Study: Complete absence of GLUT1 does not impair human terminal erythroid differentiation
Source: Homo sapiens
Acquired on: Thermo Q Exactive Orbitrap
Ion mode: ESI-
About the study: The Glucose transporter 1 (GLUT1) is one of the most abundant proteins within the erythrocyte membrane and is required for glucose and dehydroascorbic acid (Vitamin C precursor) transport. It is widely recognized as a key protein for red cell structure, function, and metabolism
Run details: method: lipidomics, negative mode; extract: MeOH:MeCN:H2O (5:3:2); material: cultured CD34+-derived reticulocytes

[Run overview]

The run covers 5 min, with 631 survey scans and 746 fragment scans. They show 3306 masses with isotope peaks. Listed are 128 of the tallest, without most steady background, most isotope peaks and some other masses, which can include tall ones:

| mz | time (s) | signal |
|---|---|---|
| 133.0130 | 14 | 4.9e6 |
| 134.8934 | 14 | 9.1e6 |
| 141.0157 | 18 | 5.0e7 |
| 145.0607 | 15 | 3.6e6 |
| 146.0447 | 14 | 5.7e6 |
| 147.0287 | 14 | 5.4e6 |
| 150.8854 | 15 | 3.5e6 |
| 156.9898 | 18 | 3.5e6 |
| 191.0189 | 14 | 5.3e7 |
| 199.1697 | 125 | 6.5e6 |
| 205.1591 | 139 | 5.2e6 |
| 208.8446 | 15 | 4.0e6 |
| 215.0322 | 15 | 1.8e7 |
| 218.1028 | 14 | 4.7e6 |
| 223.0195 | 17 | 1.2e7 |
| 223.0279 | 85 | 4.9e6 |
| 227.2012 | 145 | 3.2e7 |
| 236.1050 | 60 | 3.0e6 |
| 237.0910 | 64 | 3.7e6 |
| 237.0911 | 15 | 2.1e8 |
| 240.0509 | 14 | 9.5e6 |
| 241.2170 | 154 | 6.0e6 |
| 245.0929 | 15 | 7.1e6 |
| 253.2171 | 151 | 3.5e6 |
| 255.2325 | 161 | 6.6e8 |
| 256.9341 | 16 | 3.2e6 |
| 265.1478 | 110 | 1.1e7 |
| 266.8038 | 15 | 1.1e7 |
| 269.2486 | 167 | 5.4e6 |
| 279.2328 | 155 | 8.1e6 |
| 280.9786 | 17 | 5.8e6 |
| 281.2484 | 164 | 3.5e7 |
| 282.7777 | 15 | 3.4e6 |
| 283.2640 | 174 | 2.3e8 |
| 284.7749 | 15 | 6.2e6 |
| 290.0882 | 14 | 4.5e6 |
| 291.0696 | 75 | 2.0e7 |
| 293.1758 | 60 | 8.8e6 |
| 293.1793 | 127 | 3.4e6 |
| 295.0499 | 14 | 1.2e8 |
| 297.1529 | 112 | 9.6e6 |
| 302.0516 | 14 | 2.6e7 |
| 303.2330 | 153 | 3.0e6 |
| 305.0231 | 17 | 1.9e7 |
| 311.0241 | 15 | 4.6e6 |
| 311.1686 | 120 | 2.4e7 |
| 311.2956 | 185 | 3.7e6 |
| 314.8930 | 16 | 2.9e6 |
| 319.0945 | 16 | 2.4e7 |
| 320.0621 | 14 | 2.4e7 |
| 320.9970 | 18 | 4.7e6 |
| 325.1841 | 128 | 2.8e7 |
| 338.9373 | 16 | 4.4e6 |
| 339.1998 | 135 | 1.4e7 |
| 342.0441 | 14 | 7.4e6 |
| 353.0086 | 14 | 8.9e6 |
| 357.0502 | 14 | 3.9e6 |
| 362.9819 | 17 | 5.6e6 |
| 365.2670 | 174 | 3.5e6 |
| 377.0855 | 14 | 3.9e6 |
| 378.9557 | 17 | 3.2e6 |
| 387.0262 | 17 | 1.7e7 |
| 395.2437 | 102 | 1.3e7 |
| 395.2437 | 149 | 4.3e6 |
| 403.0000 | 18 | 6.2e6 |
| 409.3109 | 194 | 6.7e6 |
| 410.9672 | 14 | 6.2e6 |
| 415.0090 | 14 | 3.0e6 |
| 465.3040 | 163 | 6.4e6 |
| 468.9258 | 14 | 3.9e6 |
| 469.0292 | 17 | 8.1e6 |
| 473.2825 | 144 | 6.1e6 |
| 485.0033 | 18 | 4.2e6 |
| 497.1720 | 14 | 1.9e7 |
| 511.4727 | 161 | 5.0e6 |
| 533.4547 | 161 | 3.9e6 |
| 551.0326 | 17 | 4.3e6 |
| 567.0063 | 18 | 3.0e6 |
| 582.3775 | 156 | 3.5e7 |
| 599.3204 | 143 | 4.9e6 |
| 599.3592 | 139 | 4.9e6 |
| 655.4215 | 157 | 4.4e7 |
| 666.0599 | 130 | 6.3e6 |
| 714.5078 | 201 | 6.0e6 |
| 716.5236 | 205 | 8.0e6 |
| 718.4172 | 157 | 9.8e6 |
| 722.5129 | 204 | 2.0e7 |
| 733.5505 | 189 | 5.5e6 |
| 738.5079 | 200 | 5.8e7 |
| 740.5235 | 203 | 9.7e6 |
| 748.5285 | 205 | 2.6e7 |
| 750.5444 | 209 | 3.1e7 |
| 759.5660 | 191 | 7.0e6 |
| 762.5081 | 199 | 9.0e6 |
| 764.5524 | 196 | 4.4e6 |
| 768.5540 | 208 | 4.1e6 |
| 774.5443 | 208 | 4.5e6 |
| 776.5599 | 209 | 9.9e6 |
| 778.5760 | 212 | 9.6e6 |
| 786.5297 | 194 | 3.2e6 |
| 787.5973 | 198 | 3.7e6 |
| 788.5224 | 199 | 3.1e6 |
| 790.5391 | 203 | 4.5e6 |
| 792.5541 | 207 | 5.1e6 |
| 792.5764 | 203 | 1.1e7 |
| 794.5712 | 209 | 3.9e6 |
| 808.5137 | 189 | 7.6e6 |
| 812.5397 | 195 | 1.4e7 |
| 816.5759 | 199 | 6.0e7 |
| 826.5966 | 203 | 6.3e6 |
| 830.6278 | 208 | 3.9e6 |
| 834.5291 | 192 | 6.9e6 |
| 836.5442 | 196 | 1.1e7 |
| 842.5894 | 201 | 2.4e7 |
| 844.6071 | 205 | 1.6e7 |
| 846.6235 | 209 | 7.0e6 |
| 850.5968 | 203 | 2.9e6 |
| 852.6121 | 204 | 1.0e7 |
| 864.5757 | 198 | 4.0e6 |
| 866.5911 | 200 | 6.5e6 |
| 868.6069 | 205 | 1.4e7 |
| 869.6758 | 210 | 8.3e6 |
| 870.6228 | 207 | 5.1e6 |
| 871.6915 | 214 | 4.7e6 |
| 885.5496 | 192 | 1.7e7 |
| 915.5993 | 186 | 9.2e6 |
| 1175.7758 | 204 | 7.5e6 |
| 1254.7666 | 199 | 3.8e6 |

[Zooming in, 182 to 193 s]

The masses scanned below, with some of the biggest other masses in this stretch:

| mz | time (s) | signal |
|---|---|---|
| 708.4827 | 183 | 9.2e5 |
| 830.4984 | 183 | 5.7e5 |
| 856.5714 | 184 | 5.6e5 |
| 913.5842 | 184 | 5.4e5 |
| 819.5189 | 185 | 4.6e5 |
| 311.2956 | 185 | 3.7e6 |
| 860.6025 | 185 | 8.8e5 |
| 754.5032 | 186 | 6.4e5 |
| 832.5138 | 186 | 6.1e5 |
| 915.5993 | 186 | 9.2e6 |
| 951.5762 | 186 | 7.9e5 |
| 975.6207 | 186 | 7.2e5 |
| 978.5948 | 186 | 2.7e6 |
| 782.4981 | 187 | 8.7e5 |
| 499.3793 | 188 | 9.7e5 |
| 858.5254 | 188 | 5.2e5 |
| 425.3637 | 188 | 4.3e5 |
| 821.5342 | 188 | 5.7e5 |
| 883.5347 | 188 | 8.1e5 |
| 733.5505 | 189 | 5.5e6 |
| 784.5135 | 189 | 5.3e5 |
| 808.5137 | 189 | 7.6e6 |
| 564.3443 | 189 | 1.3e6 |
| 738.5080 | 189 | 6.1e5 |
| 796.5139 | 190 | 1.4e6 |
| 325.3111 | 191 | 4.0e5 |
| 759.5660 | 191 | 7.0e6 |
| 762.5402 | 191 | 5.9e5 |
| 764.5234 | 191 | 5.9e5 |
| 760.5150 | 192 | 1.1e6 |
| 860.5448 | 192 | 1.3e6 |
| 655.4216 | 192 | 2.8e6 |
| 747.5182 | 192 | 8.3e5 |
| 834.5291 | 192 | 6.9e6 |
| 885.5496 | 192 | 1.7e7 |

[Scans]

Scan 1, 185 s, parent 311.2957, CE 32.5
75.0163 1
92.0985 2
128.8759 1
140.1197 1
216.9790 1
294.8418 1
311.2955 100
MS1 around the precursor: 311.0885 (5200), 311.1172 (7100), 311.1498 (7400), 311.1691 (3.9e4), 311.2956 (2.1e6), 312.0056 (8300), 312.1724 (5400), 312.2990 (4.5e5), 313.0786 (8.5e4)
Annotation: Tentative composition C20H39O2-.

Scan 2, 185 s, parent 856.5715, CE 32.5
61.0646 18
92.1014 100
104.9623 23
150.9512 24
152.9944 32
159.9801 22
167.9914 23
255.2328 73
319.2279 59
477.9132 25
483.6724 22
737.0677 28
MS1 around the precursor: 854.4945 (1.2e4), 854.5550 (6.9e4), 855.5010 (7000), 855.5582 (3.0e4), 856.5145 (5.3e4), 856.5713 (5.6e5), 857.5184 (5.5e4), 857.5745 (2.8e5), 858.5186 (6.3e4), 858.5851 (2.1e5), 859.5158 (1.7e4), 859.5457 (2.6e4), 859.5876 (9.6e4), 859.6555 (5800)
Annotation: Tentative composition C46H83NO11P-. This scan alone may not settle the call.

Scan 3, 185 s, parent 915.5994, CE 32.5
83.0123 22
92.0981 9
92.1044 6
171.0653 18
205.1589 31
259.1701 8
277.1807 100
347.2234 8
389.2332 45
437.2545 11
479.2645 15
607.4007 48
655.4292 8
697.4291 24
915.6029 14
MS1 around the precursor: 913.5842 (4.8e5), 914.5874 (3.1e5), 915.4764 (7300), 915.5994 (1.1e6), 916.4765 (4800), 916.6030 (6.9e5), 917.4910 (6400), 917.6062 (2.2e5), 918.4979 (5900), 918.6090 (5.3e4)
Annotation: Assigned product ions: 389.2332 C23H33O5-, 277.1807 C17H25O3-, 205.1589 C14H21O-. Tentatively CC(C)(C)c1cc(CCC(=O)OCC(CO)(COC(=O)CCc2cc(C(C)(C)C)c(O)c(C(C)(C)C)c2)COC(=O)CCc2cc(C(C)(C)C)c(O)c(C(C)(C)C)c2)cc(C(C)(C)C)c1O (C56H84O10, [M-H]-).
Candidates for C56H84O10 [M-H]-, with the chance of each:
53% CC(C)(C)c1cc(CCC(=O)OCC(CO)(COC(=O)CCc2cc(C(C)(C)C)c(O)c(C(C)(C)C)c2)COC(=O)CCc2cc(C(C)(C)C)c(O)c(C(C)(C)C)c2)cc(C(C)(C)C)c1O
47% other

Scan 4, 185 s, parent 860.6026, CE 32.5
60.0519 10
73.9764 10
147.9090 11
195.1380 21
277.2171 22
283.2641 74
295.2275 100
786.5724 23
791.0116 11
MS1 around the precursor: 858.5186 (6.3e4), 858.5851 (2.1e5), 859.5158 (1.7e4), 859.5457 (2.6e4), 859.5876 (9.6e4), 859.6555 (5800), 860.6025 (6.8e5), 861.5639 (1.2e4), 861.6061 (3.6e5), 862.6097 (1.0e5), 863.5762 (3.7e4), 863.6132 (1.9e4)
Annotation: Fragments: 295.2275 C18H31O3-, 283.2641 C18H35O2-. [M+CH3COO]- of PC 36:2;O, C44H84NO9P.

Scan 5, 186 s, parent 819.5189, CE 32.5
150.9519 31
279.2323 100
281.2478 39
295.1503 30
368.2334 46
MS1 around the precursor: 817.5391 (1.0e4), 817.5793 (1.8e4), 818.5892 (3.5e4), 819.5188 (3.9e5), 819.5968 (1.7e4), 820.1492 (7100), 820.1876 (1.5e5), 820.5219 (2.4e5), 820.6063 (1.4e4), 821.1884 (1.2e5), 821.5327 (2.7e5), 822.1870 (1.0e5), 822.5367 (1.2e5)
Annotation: Assigned ions: 281.2478 C18H33O2-, 279.2323 C18H31O2-. Ion C46H76O10P-, likely [M-H]- of C46H77O10P; structure open.

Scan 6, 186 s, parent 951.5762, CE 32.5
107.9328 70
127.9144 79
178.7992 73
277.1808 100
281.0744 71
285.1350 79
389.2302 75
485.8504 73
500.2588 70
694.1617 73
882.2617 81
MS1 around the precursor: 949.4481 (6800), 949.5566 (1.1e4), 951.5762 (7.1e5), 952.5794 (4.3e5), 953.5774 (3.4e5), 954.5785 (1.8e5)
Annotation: Appears at about the same time as scan 3, and the two masses fit one molecule, C56H84O10, as [M-H]- there and [M+Cl]- here. The ion is then C56H84ClO10-.

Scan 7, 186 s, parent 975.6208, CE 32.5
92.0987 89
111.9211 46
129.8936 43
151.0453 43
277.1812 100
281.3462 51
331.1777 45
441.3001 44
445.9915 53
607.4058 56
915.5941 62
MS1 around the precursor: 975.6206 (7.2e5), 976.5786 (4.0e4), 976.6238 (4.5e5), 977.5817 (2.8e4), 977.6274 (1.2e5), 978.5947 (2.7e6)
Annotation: Comes out with scan 3, and the two masses fit one molecule, C56H84O10, as [M-H]- there and [M+CH3COO]- here. The ion is then C58H87O12-.

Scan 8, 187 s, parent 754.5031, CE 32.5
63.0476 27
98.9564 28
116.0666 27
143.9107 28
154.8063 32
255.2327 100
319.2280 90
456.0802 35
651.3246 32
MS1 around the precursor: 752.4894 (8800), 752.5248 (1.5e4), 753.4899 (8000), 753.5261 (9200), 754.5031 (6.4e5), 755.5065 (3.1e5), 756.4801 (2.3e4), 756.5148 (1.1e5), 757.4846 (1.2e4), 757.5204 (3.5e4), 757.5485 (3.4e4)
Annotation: Likely the lipid PE 36:4;O (C41H74NO9P, [M-H]-). Some main peaks are unassigned, so the spectrum may be mixed.

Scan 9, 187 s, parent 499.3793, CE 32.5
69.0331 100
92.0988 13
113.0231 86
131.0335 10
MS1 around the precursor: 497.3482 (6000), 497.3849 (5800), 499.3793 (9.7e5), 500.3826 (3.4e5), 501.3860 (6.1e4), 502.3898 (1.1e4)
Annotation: The ion is C32H51O4-.

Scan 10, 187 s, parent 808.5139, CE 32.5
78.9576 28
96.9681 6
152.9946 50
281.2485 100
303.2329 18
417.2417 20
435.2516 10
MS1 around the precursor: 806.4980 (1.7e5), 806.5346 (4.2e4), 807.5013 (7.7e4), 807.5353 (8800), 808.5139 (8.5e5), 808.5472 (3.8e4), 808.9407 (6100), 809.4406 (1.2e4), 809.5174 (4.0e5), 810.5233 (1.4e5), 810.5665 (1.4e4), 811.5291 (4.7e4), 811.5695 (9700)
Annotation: Peaks explained: 417.2417 C28H33O3-, 281.2485 C18H33O2-, 152.9946 C3H6O5P-. The ion is C44H75NO10P-. Class: Glycerophospholipids.

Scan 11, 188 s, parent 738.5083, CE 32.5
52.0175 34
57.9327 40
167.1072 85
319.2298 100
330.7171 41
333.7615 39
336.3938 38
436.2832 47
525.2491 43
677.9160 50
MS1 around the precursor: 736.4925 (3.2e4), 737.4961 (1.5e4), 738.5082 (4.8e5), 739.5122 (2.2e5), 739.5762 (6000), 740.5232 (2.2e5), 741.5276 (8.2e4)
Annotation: Fragments: 436.2832 C21H43NO6P-, 167.1072 C10H15O2-. Tentatively the lipid PE O-36:5;O (C41H74NO8P, [M-H]-).

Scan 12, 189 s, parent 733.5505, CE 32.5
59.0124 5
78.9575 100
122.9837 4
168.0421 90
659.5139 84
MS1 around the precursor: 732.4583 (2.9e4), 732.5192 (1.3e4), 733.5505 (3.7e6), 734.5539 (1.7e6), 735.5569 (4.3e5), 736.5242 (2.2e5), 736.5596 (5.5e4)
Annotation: The ion is C39H78N2O8P-.

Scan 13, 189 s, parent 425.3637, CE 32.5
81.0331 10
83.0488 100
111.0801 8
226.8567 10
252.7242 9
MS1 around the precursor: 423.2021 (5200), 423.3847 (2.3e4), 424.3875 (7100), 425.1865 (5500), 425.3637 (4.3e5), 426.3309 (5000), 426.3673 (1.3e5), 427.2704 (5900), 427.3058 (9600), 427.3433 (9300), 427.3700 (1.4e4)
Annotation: Ion C26H49O4-, likely [M-H]- of C26H50O4; structure open.

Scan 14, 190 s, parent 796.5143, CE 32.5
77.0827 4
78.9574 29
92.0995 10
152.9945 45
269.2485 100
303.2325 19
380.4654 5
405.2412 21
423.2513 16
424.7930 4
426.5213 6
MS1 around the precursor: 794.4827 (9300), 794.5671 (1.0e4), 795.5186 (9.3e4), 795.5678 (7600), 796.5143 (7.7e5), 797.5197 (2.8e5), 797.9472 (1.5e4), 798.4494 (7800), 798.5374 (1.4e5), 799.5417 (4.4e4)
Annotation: Tentative composition C43H75NO10P-. Another ion of the same compound would help confirm this.

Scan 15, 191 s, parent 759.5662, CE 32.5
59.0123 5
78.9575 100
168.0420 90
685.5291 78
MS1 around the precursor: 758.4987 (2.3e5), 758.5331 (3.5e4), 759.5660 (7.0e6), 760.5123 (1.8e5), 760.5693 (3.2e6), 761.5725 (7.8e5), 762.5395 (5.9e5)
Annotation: Assigned product ions: 685.5291 C38H74N2O6P-, 168.0420 C4H11NO4P-. The ion is C41H80N2O8P-. Class: Sphingolipids.

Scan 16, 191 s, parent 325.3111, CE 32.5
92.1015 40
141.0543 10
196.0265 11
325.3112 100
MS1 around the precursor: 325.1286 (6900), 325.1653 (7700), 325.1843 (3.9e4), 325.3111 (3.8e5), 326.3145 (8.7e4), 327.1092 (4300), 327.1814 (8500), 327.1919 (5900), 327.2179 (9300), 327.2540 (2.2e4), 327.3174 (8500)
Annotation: Tentative composition C21H41O2-.

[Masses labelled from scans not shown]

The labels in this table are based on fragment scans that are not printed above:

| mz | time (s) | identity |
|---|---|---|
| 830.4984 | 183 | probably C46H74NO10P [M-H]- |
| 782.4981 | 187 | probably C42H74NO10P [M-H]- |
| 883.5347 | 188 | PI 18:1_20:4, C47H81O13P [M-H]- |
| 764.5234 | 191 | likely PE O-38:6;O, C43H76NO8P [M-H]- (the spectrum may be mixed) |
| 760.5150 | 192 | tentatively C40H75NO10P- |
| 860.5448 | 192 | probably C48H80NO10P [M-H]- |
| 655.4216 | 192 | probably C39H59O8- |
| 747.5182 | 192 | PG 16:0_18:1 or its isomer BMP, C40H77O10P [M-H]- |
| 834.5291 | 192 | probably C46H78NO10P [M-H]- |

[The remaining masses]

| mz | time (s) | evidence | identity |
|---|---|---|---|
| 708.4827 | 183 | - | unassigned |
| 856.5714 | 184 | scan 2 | tentatively C46H83NO11P- |
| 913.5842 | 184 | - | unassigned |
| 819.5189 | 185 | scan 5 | probably C46H77O10P [M-H]- |
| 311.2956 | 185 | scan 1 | tentatively C20H39O2- |
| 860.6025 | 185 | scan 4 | PC 36:2;O, C44H84NO9P [M+CH3COO]- |
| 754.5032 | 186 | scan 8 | likely PE 36:4;O, C41H74NO9P [M-H]- (the spectrum may be mixed) |
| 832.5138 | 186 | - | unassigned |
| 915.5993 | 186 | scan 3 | tentatively CC(C)(C)c1cc(CCC(=O)OCC(CO)(COC(=O)CCc2cc(C(C)(C)C)c(O)c(C(C)(C)C)c2)COC(=O)CCc2cc(C(C)(C)C)c(O)c(C(C)(C)C)c2)cc(C(C)(C)C)c1O, C56H84O10 [M-H]-, usually a lab contaminant |
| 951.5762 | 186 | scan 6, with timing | probably [M+Cl]- of the molecule that gives 915.5993 (C56H84O10), usually a lab contaminant |
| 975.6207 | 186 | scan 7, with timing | probably [M+CH3COO]- of the molecule that gives 915.5993 (C56H84O10), usually a lab contaminant |
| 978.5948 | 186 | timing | probably [M+NO3]- of the molecule that gives 915.5993 (C56H84O10), usually a lab contaminant |
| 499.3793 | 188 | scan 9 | probably C32H51O4- |
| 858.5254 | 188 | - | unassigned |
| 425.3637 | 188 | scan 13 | probably C26H50O4 [M-H]- |
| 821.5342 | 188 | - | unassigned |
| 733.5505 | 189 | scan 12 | probably C39H78N2O8P- |
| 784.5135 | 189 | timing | probably [M+HCOO]- of the molecule that gives 738.5080 (tentatively PE O-36:5;O) |
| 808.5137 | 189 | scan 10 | C44H75NO10P- |
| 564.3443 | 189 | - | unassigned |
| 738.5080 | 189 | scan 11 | tentatively PE O-36:5;O, C41H74NO8P [M-H]- |
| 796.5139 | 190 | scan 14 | tentatively C43H75NO10P- |
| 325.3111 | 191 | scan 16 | tentatively C21H41O2- |
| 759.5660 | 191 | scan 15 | C41H80N2O8P- |
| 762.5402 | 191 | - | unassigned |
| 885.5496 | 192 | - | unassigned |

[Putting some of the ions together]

- At 186 s, 4 masses probably come from one molecule, tentatively CC(C)(C)c1cc(CCC(=O)OCC(CO)(COC(=O)CCc2cc(C(C)(C)C)c(O)c(C(C)(C)C)c2)COC(=O)CCc2cc(C(C)(C)C)c(O)c(C(C)(C)C)c2)cc(C(C)(C)C)c1O (C56H84O10), usually a lab contaminant: 915.5993 [M-H]-, 975.6207 [M+CH3COO]-, 951.5762 [M+Cl]- and 978.5948 [M+NO3]-.
- At 189 s, 2 masses probably come from one molecule, tentatively PE O-36:5;O (C41H74NO8P): 738.5080 [M-H]- and 784.5135 [M+HCOO]-.